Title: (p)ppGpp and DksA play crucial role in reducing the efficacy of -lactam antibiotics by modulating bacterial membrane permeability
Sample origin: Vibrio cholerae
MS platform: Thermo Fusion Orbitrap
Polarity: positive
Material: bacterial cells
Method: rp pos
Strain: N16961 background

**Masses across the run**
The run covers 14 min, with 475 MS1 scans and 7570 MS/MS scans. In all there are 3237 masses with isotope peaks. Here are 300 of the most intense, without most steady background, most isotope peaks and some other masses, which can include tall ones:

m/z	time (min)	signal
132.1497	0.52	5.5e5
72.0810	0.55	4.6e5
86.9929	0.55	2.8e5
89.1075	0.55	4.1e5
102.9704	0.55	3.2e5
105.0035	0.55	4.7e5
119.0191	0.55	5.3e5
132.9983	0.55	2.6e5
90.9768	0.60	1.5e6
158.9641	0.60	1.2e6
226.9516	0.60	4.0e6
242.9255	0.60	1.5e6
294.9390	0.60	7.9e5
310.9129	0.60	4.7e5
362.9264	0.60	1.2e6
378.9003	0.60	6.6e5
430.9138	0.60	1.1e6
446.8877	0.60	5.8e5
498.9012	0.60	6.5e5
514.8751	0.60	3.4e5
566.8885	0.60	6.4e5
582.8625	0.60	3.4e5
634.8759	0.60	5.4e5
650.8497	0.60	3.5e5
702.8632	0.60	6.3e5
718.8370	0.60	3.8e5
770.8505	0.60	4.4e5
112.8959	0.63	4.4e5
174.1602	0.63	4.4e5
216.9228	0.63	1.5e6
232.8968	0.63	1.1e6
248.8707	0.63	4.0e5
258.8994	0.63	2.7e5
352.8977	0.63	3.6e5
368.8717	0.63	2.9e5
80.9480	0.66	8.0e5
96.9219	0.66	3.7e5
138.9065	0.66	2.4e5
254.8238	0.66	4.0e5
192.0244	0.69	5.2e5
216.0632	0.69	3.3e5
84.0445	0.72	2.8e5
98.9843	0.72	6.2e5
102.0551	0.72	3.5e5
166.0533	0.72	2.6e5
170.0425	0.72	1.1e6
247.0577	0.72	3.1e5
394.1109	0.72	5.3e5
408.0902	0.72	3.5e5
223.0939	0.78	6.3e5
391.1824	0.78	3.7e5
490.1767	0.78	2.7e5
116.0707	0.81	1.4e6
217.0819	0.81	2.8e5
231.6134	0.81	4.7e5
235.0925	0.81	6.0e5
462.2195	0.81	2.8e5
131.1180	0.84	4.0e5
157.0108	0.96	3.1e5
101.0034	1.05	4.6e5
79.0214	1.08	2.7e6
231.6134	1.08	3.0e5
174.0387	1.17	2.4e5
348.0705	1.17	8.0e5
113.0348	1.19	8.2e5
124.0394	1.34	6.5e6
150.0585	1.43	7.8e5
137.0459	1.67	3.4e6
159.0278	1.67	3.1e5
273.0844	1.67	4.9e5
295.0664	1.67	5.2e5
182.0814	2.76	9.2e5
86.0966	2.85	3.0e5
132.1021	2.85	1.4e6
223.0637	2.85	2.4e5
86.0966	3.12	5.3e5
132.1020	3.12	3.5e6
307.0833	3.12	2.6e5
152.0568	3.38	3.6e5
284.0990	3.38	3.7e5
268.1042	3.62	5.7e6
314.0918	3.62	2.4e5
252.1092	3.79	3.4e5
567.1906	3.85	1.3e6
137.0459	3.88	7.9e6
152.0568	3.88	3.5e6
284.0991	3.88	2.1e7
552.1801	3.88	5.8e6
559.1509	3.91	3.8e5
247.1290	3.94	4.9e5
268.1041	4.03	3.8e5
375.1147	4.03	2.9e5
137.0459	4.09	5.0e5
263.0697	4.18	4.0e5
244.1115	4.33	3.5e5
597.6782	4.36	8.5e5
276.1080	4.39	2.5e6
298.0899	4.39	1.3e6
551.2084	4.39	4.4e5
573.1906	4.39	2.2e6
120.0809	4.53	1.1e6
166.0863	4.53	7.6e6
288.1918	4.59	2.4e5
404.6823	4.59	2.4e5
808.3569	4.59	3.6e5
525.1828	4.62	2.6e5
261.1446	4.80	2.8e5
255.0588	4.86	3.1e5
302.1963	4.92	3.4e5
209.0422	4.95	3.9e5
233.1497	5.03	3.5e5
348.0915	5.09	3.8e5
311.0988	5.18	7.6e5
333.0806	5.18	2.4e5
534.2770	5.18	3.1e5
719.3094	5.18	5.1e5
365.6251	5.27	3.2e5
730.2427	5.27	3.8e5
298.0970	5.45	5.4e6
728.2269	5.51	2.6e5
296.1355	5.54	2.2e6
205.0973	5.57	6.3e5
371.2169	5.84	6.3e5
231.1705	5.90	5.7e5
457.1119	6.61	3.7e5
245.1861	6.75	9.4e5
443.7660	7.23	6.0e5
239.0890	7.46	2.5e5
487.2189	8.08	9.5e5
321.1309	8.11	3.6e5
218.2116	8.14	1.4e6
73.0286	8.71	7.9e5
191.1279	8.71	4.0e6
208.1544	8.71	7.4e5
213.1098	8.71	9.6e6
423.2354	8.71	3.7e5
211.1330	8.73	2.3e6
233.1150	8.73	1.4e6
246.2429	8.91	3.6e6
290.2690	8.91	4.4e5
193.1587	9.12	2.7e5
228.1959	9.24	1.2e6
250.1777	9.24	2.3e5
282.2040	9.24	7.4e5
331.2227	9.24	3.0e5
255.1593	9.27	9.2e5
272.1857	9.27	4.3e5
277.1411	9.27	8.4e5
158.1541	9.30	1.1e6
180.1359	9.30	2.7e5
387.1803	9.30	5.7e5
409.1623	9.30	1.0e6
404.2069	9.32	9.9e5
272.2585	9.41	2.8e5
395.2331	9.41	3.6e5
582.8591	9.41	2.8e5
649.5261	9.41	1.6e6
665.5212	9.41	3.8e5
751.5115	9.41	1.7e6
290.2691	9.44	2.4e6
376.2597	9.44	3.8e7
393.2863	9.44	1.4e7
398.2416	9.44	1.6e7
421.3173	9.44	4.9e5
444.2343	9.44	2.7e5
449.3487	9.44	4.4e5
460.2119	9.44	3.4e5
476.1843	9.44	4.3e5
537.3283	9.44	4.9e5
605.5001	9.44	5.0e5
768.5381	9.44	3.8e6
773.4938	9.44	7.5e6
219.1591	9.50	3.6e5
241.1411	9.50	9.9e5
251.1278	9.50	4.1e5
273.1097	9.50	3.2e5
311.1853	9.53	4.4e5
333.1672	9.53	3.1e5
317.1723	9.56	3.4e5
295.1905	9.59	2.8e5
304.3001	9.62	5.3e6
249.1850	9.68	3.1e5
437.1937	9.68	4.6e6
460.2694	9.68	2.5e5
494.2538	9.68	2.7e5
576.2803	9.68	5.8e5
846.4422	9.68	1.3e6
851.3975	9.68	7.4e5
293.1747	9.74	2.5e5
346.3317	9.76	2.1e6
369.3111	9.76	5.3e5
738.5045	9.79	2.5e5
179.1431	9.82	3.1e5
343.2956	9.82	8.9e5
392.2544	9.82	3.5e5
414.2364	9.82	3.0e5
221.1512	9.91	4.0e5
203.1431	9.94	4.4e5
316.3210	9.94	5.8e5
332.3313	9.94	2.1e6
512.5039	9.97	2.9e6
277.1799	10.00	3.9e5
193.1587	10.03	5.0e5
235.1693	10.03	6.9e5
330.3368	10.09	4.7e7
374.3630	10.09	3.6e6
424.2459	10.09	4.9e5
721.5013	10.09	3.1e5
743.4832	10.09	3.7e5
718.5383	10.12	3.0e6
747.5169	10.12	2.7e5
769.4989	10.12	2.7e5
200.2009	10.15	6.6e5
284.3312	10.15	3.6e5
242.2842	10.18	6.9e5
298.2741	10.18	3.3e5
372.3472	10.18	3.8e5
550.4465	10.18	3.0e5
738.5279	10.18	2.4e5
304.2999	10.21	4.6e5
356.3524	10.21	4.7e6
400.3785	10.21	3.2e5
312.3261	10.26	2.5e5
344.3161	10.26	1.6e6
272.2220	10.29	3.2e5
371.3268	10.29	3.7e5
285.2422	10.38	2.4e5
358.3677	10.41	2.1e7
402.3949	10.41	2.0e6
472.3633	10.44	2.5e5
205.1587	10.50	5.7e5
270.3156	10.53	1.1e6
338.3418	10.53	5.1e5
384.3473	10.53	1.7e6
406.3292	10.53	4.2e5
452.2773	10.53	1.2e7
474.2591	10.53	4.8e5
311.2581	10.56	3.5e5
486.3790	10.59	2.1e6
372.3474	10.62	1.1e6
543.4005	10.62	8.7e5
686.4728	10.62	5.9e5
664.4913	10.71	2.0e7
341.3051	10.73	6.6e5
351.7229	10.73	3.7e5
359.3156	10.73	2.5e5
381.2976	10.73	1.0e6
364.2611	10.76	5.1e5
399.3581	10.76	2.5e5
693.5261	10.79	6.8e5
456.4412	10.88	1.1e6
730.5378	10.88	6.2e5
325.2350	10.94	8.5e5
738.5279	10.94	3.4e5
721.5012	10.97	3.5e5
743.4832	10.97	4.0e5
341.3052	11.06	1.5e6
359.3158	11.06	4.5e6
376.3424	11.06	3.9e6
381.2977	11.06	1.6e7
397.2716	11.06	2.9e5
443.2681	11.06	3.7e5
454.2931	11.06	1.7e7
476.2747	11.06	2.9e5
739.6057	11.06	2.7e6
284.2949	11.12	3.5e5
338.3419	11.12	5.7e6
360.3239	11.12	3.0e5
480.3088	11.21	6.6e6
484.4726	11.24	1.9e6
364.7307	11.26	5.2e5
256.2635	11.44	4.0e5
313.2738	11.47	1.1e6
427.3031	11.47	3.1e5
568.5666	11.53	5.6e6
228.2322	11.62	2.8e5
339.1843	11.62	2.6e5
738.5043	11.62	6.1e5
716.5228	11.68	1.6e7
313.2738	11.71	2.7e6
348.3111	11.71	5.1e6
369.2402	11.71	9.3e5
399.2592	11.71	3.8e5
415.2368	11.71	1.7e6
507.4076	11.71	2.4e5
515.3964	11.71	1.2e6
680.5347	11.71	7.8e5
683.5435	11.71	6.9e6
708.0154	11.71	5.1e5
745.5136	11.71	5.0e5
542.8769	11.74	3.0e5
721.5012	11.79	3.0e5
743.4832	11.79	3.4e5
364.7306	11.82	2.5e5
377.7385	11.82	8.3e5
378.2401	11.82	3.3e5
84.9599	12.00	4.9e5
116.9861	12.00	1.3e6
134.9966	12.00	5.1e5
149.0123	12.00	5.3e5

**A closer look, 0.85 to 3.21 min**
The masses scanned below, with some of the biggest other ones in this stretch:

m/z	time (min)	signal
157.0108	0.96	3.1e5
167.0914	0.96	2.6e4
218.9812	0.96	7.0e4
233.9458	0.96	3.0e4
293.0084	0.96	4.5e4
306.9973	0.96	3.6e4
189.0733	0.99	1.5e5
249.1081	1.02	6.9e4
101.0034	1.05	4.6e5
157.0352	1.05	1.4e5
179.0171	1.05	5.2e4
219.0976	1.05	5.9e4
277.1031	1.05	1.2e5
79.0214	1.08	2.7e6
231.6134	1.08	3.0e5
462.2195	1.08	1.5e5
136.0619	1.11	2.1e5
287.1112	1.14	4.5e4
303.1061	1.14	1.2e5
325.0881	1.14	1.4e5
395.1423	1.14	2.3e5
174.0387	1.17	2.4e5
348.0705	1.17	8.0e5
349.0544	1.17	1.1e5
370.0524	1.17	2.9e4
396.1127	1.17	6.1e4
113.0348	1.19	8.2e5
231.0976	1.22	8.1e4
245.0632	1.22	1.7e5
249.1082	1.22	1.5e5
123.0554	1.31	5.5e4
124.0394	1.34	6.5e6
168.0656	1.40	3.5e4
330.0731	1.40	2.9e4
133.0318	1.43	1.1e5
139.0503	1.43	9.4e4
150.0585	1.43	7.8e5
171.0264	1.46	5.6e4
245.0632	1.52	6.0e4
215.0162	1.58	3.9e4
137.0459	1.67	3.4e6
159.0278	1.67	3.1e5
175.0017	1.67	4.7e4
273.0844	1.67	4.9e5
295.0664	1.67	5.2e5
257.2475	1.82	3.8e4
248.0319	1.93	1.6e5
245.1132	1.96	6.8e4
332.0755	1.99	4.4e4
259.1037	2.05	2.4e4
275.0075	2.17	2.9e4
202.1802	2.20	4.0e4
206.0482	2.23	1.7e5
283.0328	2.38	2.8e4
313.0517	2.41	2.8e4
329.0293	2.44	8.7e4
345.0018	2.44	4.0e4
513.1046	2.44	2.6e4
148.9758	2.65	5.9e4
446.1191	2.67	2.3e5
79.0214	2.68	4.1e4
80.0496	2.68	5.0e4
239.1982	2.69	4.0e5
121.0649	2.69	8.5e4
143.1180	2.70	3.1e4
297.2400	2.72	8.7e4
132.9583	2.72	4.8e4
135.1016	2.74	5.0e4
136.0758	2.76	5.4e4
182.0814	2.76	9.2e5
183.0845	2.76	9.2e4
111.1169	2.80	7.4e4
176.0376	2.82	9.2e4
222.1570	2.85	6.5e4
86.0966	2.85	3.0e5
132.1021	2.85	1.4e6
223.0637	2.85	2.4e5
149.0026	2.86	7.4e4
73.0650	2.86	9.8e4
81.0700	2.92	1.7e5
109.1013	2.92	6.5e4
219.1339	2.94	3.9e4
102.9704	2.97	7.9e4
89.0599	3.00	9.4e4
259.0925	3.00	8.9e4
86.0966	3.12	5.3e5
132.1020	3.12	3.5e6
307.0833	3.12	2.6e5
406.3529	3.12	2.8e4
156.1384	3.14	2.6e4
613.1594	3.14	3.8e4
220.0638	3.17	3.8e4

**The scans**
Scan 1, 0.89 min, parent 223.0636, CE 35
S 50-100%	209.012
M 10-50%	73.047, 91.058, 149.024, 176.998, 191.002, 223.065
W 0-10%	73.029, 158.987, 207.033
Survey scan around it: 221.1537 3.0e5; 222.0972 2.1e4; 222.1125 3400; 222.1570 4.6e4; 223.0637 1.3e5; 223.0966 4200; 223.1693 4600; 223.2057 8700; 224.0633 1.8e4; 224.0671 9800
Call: Reads as metal adduct ion. Estimated probability 0.55.

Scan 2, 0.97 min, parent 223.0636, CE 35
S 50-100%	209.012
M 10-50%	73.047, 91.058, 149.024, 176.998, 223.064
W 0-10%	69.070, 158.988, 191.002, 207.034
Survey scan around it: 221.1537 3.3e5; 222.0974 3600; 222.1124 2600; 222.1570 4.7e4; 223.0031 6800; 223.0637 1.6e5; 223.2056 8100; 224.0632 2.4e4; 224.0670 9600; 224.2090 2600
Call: Reads as metal adduct ion. Estimated probability 0.55.

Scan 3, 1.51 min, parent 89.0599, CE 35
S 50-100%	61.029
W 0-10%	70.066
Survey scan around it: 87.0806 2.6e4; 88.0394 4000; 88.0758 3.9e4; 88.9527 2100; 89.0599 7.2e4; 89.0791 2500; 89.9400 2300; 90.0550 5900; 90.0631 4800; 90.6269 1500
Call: Tentatively Ethyl acetate, CCOC(C)=O or a related isomer (C4H8O2, [M+H]+). Estimated probability 0.51.
Peaks:
  61.029 C2H5O2+ loss of C2H4
Chance of each structure for C4H8O2 [M+H]+:
  Ethyl acetate, CCOC(C)=O 0.48
  something else 0.52

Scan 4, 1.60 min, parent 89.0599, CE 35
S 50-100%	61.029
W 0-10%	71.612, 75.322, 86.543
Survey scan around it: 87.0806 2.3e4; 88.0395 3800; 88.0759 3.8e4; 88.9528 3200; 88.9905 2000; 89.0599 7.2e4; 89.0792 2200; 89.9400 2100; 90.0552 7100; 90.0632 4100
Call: C4H9O2+; most likely C4H8O2 as [M+H]+. No structure assigned. A better scan would help confirm this. Estimated probability 0.71.
Peaks:
  61.029 C2H5O2+ loss of C2H4
Chance of each structure for C4H8O2 [M+H]+:
  Ethyl acetate, CCOC(C)=O 0.49
  Isopropyl formate, CC(C)OC=O 0.10
  1,3-Dioxane, C1COCOC1 0.03
  something else 0.38

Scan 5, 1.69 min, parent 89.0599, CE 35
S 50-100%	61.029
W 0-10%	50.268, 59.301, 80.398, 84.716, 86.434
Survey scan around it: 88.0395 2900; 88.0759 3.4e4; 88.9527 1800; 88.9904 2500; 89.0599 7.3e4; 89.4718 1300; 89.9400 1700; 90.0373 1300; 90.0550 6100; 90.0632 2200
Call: C4H9O2+; most likely C4H8O2 as [M+H]+. No structure assigned. A better scan would help confirm this. Estimated probability 0.71.
Peaks:
  61.029 C2H5O2+ loss of C2H4
Chance of each structure for C4H8O2 [M+H]+:
  Ethyl acetate, CCOC(C)=O 0.45
  Isopropyl formate, CC(C)OC=O 0.09
  1,3-Dioxane, C1COCOC1 0.03
  something else 0.43

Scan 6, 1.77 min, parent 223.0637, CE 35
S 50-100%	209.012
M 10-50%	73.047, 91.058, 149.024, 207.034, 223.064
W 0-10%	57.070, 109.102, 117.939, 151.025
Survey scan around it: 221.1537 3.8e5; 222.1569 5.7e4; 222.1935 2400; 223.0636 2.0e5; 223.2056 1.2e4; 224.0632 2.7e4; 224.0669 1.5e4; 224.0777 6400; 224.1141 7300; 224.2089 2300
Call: Reads as metal adduct ion. Estimated probability 0.55.

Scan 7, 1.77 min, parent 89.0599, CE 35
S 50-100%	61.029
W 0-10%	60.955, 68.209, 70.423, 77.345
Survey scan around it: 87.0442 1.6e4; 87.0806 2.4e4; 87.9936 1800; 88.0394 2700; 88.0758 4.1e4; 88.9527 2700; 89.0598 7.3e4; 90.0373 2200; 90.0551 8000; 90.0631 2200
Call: Ion formula C4H9O2+; adduct and structure open. Estimated probability 1.00.
Peaks:
  61.029 C2H5O2+ loss of C2H4
Chance of each structure for C4H8O2 [M+H]+:
  Ethyl acetate, CCOC(C)=O 0.16
  something else 0.84

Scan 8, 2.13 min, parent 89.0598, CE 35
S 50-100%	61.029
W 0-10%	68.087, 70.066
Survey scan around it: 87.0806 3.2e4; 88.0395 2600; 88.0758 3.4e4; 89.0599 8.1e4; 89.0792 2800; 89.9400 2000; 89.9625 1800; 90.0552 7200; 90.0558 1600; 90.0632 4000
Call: Ion formula C4H9O2+; adduct and structure open. Estimated probability 1.00.
Peaks:
  61.029 C2H5O2+ loss of C2H4
Chance of each structure for C4H8O2 [M+H]+:
  Ethyl acetate, CCOC(C)=O 0.08
  Isopropyl formate, CC(C)OC=O 0.04
  something else 0.88

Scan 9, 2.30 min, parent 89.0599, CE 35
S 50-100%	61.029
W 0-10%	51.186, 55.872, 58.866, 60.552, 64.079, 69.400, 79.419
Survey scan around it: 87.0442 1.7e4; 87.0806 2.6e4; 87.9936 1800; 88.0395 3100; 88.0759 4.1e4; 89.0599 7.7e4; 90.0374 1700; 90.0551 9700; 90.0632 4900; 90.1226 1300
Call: Tentatively Ethyl acetate, CCOC(C)=O or a related isomer (C4H8O2, [M+H]+). Estimated probability 0.51.
Peaks:
  61.029 C2H5O2+ loss of C2H4
Chance of each structure for C4H8O2 [M+H]+:
  Ethyl acetate, CCOC(C)=O 0.48
  something else 0.52

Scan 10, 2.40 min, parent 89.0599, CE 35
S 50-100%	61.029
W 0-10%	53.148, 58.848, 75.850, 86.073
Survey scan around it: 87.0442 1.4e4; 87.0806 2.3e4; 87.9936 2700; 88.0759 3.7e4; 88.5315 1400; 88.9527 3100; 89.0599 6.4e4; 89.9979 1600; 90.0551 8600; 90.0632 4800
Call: Tentatively Ethyl acetate, CCOC(C)=O or a related isomer (C4H8O2, [M+H]+). Estimated probability 0.51.
Peaks:
  61.029 C2H5O2+ loss of C2H4
Chance of each structure for C4H8O2 [M+H]+:
  Ethyl acetate, CCOC(C)=O 0.48
  something else 0.52

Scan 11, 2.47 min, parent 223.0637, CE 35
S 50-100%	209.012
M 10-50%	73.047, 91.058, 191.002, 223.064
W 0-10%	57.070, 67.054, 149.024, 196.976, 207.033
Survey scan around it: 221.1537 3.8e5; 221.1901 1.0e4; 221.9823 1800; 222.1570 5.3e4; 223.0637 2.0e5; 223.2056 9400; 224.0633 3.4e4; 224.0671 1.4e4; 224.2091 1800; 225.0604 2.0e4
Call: Reads as metal adduct ion. Estimated probability 0.55.

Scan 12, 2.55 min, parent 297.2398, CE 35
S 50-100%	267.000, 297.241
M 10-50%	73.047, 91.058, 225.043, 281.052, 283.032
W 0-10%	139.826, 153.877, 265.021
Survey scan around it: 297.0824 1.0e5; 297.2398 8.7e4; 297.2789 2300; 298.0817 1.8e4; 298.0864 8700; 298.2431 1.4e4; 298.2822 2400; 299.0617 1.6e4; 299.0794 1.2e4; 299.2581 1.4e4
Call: Ion formula C16H34NaO3+; adduct and structure open. Another ion of the same compound would help confirm this. Much of the strong signal is not assigned to this ion. The spectrum may be mixed.

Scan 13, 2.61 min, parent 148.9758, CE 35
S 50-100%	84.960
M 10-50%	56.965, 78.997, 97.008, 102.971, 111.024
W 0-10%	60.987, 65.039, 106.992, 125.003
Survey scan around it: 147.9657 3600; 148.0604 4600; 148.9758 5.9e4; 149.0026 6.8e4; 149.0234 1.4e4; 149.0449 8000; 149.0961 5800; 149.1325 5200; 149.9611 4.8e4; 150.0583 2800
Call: Reads as inorganic or metal-containing ion. A better scan would help confirm this. Estimated probability 0.78. The spectrum may be mixed.

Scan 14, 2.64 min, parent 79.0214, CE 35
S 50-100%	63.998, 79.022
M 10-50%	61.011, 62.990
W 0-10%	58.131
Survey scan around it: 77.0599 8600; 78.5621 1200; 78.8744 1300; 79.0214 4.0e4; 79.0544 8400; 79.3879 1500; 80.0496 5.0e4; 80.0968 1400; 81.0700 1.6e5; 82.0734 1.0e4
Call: Best structure, with high confidence: Dimethyl sulfoxide, C[S+](C)[O-] (C2H6OS, [M+H]+). Estimated probability 0.91.
Peaks:
  79.022 C2H7OS+ precursor
  62.990 CH3OS+ loss of CH4
  61.011 C2H5S+ loss of H2O
Chance of each structure for C2H6OS [M+H]+:
  Dimethyl sulfoxide, C[S+](C)[O-] 0.91
  something else 0.09

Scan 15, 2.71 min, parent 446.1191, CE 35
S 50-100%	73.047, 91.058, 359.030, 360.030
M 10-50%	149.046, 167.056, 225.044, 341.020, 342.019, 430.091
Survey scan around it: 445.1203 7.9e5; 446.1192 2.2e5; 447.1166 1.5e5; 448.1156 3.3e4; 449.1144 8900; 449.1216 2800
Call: Reads as siloxane background ion. Estimated probability 0.95.

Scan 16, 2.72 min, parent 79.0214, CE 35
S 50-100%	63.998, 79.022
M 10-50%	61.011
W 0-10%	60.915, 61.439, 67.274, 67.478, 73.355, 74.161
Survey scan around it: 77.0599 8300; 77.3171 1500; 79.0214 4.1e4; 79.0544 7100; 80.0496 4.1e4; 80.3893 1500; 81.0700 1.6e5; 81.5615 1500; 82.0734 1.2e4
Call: Tentatively Dimethyl sulfoxide, C[S+](C)[O-] or a related isomer (C2H6OS, [M+H]+). Estimated probability 0.52.
Peaks:
  79.022 C2H7OS+ precursor
  61.011 C2H5S+ loss of H2O
Chance of each structure for C2H6OS [M+H]+:
  Dimethyl sulfoxide, C[S+](C)[O-] 0.48
  2-Mercaptoethanol, OCCS 0.16
  1-sulfanylethanol, CC(O)S 0.04
  something else 0.32

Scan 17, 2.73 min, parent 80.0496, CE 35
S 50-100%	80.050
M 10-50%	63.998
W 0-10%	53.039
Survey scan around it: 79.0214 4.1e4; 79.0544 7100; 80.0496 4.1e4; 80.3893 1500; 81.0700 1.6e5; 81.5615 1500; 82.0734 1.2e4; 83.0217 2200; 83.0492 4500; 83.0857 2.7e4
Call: Ion formula probably C5H6N+. May be an in-source fragment.

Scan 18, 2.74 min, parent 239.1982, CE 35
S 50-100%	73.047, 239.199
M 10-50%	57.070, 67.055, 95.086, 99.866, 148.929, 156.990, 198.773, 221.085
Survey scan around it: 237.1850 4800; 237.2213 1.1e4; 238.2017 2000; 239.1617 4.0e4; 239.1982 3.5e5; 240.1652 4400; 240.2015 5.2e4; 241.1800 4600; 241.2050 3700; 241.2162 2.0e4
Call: Reads as siloxane background ion. A better scan would help confirm this. Estimated probability 0.93.

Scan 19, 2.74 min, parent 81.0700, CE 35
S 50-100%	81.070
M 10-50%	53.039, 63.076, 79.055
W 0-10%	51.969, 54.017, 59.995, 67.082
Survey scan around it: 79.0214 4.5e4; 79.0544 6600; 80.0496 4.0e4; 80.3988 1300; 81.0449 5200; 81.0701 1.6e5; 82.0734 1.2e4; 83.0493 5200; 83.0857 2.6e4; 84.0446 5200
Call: Ion formula C6H9+; adduct and structure open. A better scan would help confirm this.

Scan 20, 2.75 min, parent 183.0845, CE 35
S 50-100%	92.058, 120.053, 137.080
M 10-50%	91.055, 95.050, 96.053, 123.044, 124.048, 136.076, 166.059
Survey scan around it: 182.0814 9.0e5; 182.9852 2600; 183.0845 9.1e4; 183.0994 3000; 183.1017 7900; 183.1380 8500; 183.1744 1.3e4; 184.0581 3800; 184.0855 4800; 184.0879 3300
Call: Ion formula C9H12NO3+; adduct and structure open. What was isolated is the M+1 isotope of that ion.

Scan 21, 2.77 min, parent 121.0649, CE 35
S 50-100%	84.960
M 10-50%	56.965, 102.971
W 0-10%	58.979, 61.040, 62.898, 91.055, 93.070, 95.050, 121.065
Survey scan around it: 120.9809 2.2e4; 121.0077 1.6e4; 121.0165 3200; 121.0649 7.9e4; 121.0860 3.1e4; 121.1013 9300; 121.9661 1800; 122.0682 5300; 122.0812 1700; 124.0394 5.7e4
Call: Ion formula probably C8H9O+. The call may need more than this one scan. Much of the strong signal is not assigned to this ion. The spectrum may be mixed.

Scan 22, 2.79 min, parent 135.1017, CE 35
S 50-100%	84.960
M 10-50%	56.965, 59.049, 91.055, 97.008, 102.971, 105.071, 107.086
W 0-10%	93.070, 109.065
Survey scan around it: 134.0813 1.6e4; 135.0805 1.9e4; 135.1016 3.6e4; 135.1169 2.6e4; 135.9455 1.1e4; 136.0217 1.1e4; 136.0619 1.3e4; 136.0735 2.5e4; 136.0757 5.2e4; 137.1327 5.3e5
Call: Ion formula probably C6H15O3+. Much of the strong signal is not assigned to this ion. The spectrum may be mixed.

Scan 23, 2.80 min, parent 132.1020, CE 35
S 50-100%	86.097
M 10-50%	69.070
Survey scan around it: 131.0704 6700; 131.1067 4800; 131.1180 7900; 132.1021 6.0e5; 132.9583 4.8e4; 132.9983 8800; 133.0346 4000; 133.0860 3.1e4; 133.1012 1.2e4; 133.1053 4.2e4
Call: C6H14NO2+; most likely C6H13NO2 as [M+H]+. No structure assigned. Estimated probability 0.90. Likely class: Carboxylic acids and derivatives.
Peaks:
  86.097 C5H12N+ loss of CH2O2
  69.070 C5H9+ loss of CH5NO2
Chance of each structure for C6H13NO2 [M+H]+:
  Isoleucine, CCC(C)C(N)C(=O)O 0.34
  Leucine, CC(C)CC(N)C(=O)O 0.08
  Norleucine, CCCCC(N)C(=O)O 0.06
  something else 0.52

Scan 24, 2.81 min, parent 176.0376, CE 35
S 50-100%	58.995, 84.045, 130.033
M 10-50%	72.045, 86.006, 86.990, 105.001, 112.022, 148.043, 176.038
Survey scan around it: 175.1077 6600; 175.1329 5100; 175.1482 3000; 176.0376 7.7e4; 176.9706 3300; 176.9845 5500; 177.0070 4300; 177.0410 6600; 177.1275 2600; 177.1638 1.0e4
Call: Ion formula C6H10NO3S+; adduct and structure open. Estimated probability 0.99. Likely class: Carboxylic acids and derivatives.
Peaks:
  176.038 C6H10NO3S+ precursor
  148.043 C5H10NO2S+ loss of CO
  130.033 C5H8NOS+ loss of CH2O2
  112.022 C5H6NS+ loss of CH2O2 + H2O
  105.001 C3H5O2S+ loss of C3H5NO
  86.990 C3H3OS+ loss of C3H7NO2
  86.006 C3H4NS+ loss of C3H6O3
  84.045 C4H6NO+ loss of C2H4O2S
  72.045 C3H6NO+
  58.995 C2H3S+
Chance of each structure for C6H9NO3S [M+H]+:
  2-acetyl-1,3-thiazolidine-4-carboxylic acid, CC(=O)C1NC(C(=O)O)CS1 0.27
  O=CCC1NC(C(=O)O)CS1 (in silico) 0.03
  something else 0.70

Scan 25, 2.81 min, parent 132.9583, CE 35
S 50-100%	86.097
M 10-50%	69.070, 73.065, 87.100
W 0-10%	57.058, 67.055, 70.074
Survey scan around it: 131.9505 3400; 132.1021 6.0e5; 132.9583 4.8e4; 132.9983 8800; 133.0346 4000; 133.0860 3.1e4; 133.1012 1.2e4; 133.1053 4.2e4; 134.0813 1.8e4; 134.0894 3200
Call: No formula scored well. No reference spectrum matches. The spectrum may be mixed.

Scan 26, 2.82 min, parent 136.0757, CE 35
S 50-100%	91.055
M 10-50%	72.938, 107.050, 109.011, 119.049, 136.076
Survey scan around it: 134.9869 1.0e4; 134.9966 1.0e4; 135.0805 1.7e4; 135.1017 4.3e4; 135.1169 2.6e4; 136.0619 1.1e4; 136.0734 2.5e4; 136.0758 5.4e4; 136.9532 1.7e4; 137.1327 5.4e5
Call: Ion formula C8H10NO+; adduct and structure open. May be an in-source fragment. Estimated probability 1.00.
Peaks:
  136.076 C8H10NO+ precursor
  119.049 C8H7O+ loss of NH3
  107.050 C7H7O+ loss of CH3N
  91.055 C7H7+ loss of CH3NO

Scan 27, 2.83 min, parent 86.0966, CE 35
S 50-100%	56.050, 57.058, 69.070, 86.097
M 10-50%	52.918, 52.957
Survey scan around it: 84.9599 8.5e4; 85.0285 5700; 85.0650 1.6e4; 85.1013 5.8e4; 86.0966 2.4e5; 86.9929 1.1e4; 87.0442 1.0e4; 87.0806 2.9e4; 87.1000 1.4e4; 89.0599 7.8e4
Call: Appears at about the same time as scan 23, which has this ion among its fragments, so it may be a piece broken off in the ion source. From this scan alone: Ion formula C5H12N+; adduct and structure open. Estimated probability 1.00. Likely class: Organonitrogen compounds.
Peaks:
  86.097 C5H12N+ precursor
  69.070 C5H9+ loss of NH3
  56.050 C3H6N+ loss of C2H6

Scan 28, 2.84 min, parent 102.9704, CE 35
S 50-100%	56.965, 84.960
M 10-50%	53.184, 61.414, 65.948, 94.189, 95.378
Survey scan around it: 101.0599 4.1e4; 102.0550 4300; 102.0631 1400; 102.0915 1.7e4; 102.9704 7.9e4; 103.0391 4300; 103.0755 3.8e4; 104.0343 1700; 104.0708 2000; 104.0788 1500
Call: Reads as inorganic or metal-containing ion. A better scan would help confirm this. Estimated probability 0.78.

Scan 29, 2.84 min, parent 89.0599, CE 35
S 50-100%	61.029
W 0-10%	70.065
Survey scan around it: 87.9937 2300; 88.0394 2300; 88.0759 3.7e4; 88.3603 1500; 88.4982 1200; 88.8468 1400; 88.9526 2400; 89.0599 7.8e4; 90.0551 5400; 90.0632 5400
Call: Ion formula C4H9O2+; adduct and structure open. Estimated probability 1.00.
Peaks:
  61.029 C2H5O2+ loss of C2H4

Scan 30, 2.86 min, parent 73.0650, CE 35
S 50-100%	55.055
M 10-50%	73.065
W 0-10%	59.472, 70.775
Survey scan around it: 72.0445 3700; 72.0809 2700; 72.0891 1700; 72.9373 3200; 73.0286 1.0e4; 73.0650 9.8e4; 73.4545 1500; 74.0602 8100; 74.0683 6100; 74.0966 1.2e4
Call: C4H9O+; most likely C4H8O as [M+H]+. No structure assigned. Estimated probability 0.88. Likely class: Organooxygen compounds. A better scan would help confirm this.
Peaks:
  73.065 C4H9O+ precursor
  55.055 C4H7+ loss of H2O
Chance of each structure for C4H8O [M+H]+:
  Butanone, CCC(C)=O 0.42
  2-methylpropanal, CC(C)C=O 0.10
  something else 0.48

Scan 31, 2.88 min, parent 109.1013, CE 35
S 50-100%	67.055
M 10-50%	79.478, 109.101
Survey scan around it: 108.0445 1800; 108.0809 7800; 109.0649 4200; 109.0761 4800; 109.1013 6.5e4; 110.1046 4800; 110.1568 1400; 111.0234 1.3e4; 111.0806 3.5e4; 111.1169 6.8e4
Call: C8H13+; most likely C8H14O as [M+H-H2O]+. No structure assigned. A better scan would help confirm this. Estimated probability 0.74.
Peaks:
  109.101 C8H13+ precursor
  67.055 C5H7+ loss of C3H6
Chance of each structure for C8H14O [M+H-H2O]+:
  Cyclooctanone, O=C1CCCCCCC1 0.09
  something else 0.91

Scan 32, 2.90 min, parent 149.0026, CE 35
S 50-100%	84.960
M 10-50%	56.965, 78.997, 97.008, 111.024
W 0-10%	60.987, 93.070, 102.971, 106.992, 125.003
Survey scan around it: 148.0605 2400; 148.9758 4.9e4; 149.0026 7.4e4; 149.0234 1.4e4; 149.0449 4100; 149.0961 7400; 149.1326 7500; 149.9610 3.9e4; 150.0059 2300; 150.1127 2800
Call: Probably not a sample metabolite as such: calcium adduct ion, CaC5H5N2O+. Estimated probability 0.70. The spectrum may be mixed.

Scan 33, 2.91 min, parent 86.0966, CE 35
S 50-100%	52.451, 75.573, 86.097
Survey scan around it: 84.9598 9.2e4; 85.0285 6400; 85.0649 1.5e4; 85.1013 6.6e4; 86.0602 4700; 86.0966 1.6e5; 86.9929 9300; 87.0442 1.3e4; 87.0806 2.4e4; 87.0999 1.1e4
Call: Comes out with scan 23, which has this ion among its fragments, so it may be a piece formed before the scan. Going by this scan only: Ion formula C5H12N+; adduct and structure open. May be an in-source fragment.

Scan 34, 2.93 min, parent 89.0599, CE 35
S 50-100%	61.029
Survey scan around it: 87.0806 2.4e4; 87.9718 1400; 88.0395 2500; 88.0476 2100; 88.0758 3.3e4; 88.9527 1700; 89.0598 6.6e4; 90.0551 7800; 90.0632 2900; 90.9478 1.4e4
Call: Tentatively Ethyl acetate, CCOC(C)=O (C4H8O2, [M+H]+). A better scan would help confirm this. Estimated probability 0.54.
Peaks:
  61.029 C2H5O2+ loss of C2H4
Chance of each structure for C4H8O2 [M+H]+:
  Ethyl acetate, CCOC(C)=O 0.54
  Isopropyl formate, CC(C)OC=O 0.09
  something else 0.37

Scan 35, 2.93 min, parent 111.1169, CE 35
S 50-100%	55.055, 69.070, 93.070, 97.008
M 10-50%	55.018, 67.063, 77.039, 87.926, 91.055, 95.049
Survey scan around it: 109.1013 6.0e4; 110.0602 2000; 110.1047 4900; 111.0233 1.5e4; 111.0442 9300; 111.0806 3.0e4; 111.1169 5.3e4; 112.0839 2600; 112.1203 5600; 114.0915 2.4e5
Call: Ion formula C8H15+; adduct and structure open. Much of the strong signal is not assigned to this ion. The spectrum may be mixed.

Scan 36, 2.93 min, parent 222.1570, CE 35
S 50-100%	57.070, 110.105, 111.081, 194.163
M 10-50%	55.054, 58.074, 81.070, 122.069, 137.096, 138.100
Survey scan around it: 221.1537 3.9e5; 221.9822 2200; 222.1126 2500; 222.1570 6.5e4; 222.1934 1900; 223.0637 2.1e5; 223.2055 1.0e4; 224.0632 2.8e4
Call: Ion formula C14H21O2+; adduct and structure open. What was isolated is the M+1 isotope of that ion.

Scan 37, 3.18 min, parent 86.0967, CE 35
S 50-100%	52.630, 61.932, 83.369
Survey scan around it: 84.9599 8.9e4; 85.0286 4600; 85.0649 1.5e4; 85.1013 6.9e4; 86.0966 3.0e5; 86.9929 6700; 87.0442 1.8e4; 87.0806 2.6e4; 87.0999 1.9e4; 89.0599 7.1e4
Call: Ion formula C5H12N+; adduct and structure open. May be an in-source fragment. Much of the strong signal is not assigned to this ion.

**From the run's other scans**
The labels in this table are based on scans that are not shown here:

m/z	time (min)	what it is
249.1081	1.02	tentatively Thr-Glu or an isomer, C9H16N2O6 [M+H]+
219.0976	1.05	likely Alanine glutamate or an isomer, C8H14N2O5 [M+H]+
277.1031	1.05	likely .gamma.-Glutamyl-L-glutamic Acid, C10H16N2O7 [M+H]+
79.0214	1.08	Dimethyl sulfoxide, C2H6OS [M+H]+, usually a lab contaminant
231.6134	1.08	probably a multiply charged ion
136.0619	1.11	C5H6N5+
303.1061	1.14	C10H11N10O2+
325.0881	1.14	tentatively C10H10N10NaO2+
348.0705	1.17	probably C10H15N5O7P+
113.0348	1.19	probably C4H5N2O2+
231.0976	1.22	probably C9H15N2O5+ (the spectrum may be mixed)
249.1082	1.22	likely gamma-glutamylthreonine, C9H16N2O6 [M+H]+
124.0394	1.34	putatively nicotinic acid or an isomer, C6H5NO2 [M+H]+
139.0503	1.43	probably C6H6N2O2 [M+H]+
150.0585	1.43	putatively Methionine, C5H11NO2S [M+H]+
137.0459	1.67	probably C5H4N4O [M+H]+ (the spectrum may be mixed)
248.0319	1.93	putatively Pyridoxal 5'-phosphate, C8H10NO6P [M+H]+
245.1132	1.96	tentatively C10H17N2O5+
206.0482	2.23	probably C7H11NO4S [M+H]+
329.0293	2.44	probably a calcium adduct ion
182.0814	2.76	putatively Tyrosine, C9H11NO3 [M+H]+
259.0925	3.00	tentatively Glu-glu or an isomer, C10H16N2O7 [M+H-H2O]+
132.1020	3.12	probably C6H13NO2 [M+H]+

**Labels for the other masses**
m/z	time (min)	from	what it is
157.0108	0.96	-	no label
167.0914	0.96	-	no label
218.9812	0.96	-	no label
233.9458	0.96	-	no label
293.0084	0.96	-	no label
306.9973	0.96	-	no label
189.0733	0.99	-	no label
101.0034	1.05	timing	probably [M+Na]+ of the molecule that gives 79.0214 (Dimethyl sulfoxide), usually a lab contaminant
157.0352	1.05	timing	probably [2M+H]+ of the molecule that gives 79.0214 (Dimethyl sulfoxide), usually a lab contaminant
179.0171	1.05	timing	probably [2M+Na]+ of the molecule that gives 79.0214 (Dimethyl sulfoxide), usually a lab contaminant
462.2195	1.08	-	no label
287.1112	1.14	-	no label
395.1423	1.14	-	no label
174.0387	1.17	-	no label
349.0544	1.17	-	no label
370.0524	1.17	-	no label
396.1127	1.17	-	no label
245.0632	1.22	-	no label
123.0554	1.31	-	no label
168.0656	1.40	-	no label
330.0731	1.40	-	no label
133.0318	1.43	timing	probably [M+H-NH3]+ of the molecule that gives 150.0585 (putatively Methionine)
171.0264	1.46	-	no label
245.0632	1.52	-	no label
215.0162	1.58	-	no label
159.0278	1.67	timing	probably [M+Na]+ of the molecule that gives 137.0459 (C5H4N4O)
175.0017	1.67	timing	probably [M+K]+ of the molecule that gives 137.0459 (C5H4N4O)
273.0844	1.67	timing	probably [2M+H]+ of the molecule that gives 137.0459 (C5H4N4O)
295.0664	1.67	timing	probably [2M+Na]+ of the molecule that gives 137.0459 (C5H4N4O)
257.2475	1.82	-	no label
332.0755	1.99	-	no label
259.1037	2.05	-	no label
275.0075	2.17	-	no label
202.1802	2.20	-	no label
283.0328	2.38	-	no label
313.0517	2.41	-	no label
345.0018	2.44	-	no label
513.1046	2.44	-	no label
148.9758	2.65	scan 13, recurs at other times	probably an inorganic or metal-containing ion (perhaps background, or a peak's tail)
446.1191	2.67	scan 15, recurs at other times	probably a siloxane background ion (perhaps background, or a peak's tail)
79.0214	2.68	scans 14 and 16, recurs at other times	Dimethyl sulfoxide, C2H6OS [M+H]+, usually a lab contaminant (perhaps background, or a peak's tail)
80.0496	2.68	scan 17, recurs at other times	tentatively C5H6N+ (perhaps background, or a peak's tail)
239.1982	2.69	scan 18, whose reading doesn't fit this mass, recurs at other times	no label (perhaps background, or a peak's tail)
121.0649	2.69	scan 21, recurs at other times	tentatively C8H9O+ (the spectrum may be mixed) (perhaps background, or a peak's tail)
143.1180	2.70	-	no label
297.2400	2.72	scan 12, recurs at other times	probably C16H34NaO3+ (the spectrum may be mixed) (perhaps background, or a peak's tail)
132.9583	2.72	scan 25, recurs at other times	no label (perhaps background, or a peak's tail)
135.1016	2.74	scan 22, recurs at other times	tentatively C6H15O3+ (the spectrum may be mixed) (perhaps background, or a peak's tail)
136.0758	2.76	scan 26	C8H10NO+
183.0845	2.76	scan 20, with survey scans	probably an isotope peak of 182.0814
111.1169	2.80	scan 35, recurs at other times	probably C8H15+ (the spectrum may be mixed) (perhaps background, or a peak's tail)
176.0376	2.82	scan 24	C6H10NO3S+
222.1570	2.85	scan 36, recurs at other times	perhaps an isotope peak of C14H21O2+ (perhaps background, or a peak's tail)
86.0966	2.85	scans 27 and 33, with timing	C5H12N+, probably an in-source fragment of the molecule that gives 132.1021 (C6H13NO2)
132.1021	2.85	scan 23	probably C6H13NO2 [M+H]+
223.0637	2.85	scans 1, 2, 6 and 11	probably a metal adduct ion
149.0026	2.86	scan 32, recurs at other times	probably a calcium adduct ion (perhaps background, or a peak's tail)
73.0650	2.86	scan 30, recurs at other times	probably C4H8O [M+H]+ (perhaps background, or a peak's tail)
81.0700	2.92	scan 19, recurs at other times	probably C6H9+ (perhaps background, or a peak's tail)
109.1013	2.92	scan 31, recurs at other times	probably C8H14O [M+H-H2O]+ (perhaps background, or a peak's tail)
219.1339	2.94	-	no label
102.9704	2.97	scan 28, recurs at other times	probably an inorganic or metal-containing ion (perhaps background, or a peak's tail)
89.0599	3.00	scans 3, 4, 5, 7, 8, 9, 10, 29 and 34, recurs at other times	tentatively Ethyl acetate or an isomer, C4H8O2 [M+H]+, usually a lab contaminant (perhaps background, or a peak's tail)
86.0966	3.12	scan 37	probably C5H12N+ (the spectrum may be mixed)
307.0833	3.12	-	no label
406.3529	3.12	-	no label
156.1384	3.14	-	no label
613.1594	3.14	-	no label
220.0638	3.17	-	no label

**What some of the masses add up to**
- At 1.08 min, 4 masses probably come from one molecule, Dimethyl sulfoxide (C2H6OS), usually a lab contaminant: 79.0214 [M+H]+, 101.0034 [M+Na]+, 157.0352 [2M+H]+ and 179.0171 [2M+Na]+.
- At 1.43 min, 2 masses probably come from one molecule, putatively Methionine (C5H11NO2S): 150.0585 [M+H]+ and 133.0318 [M+H-NH3]+.
- At 1.67 min, 5 masses probably come from one molecule, C5H4N4O: 137.0459 [M+H]+, 159.0278 [M+Na]+, 175.0017 [M+K]+, 273.0844 [2M+H]+ and 295.0664 [2M+Na]+.
- At 2.85 min, 2 masses probably come from one molecule, C6H13NO2: 132.1021 [M+H]+ and 86.0966 fragment.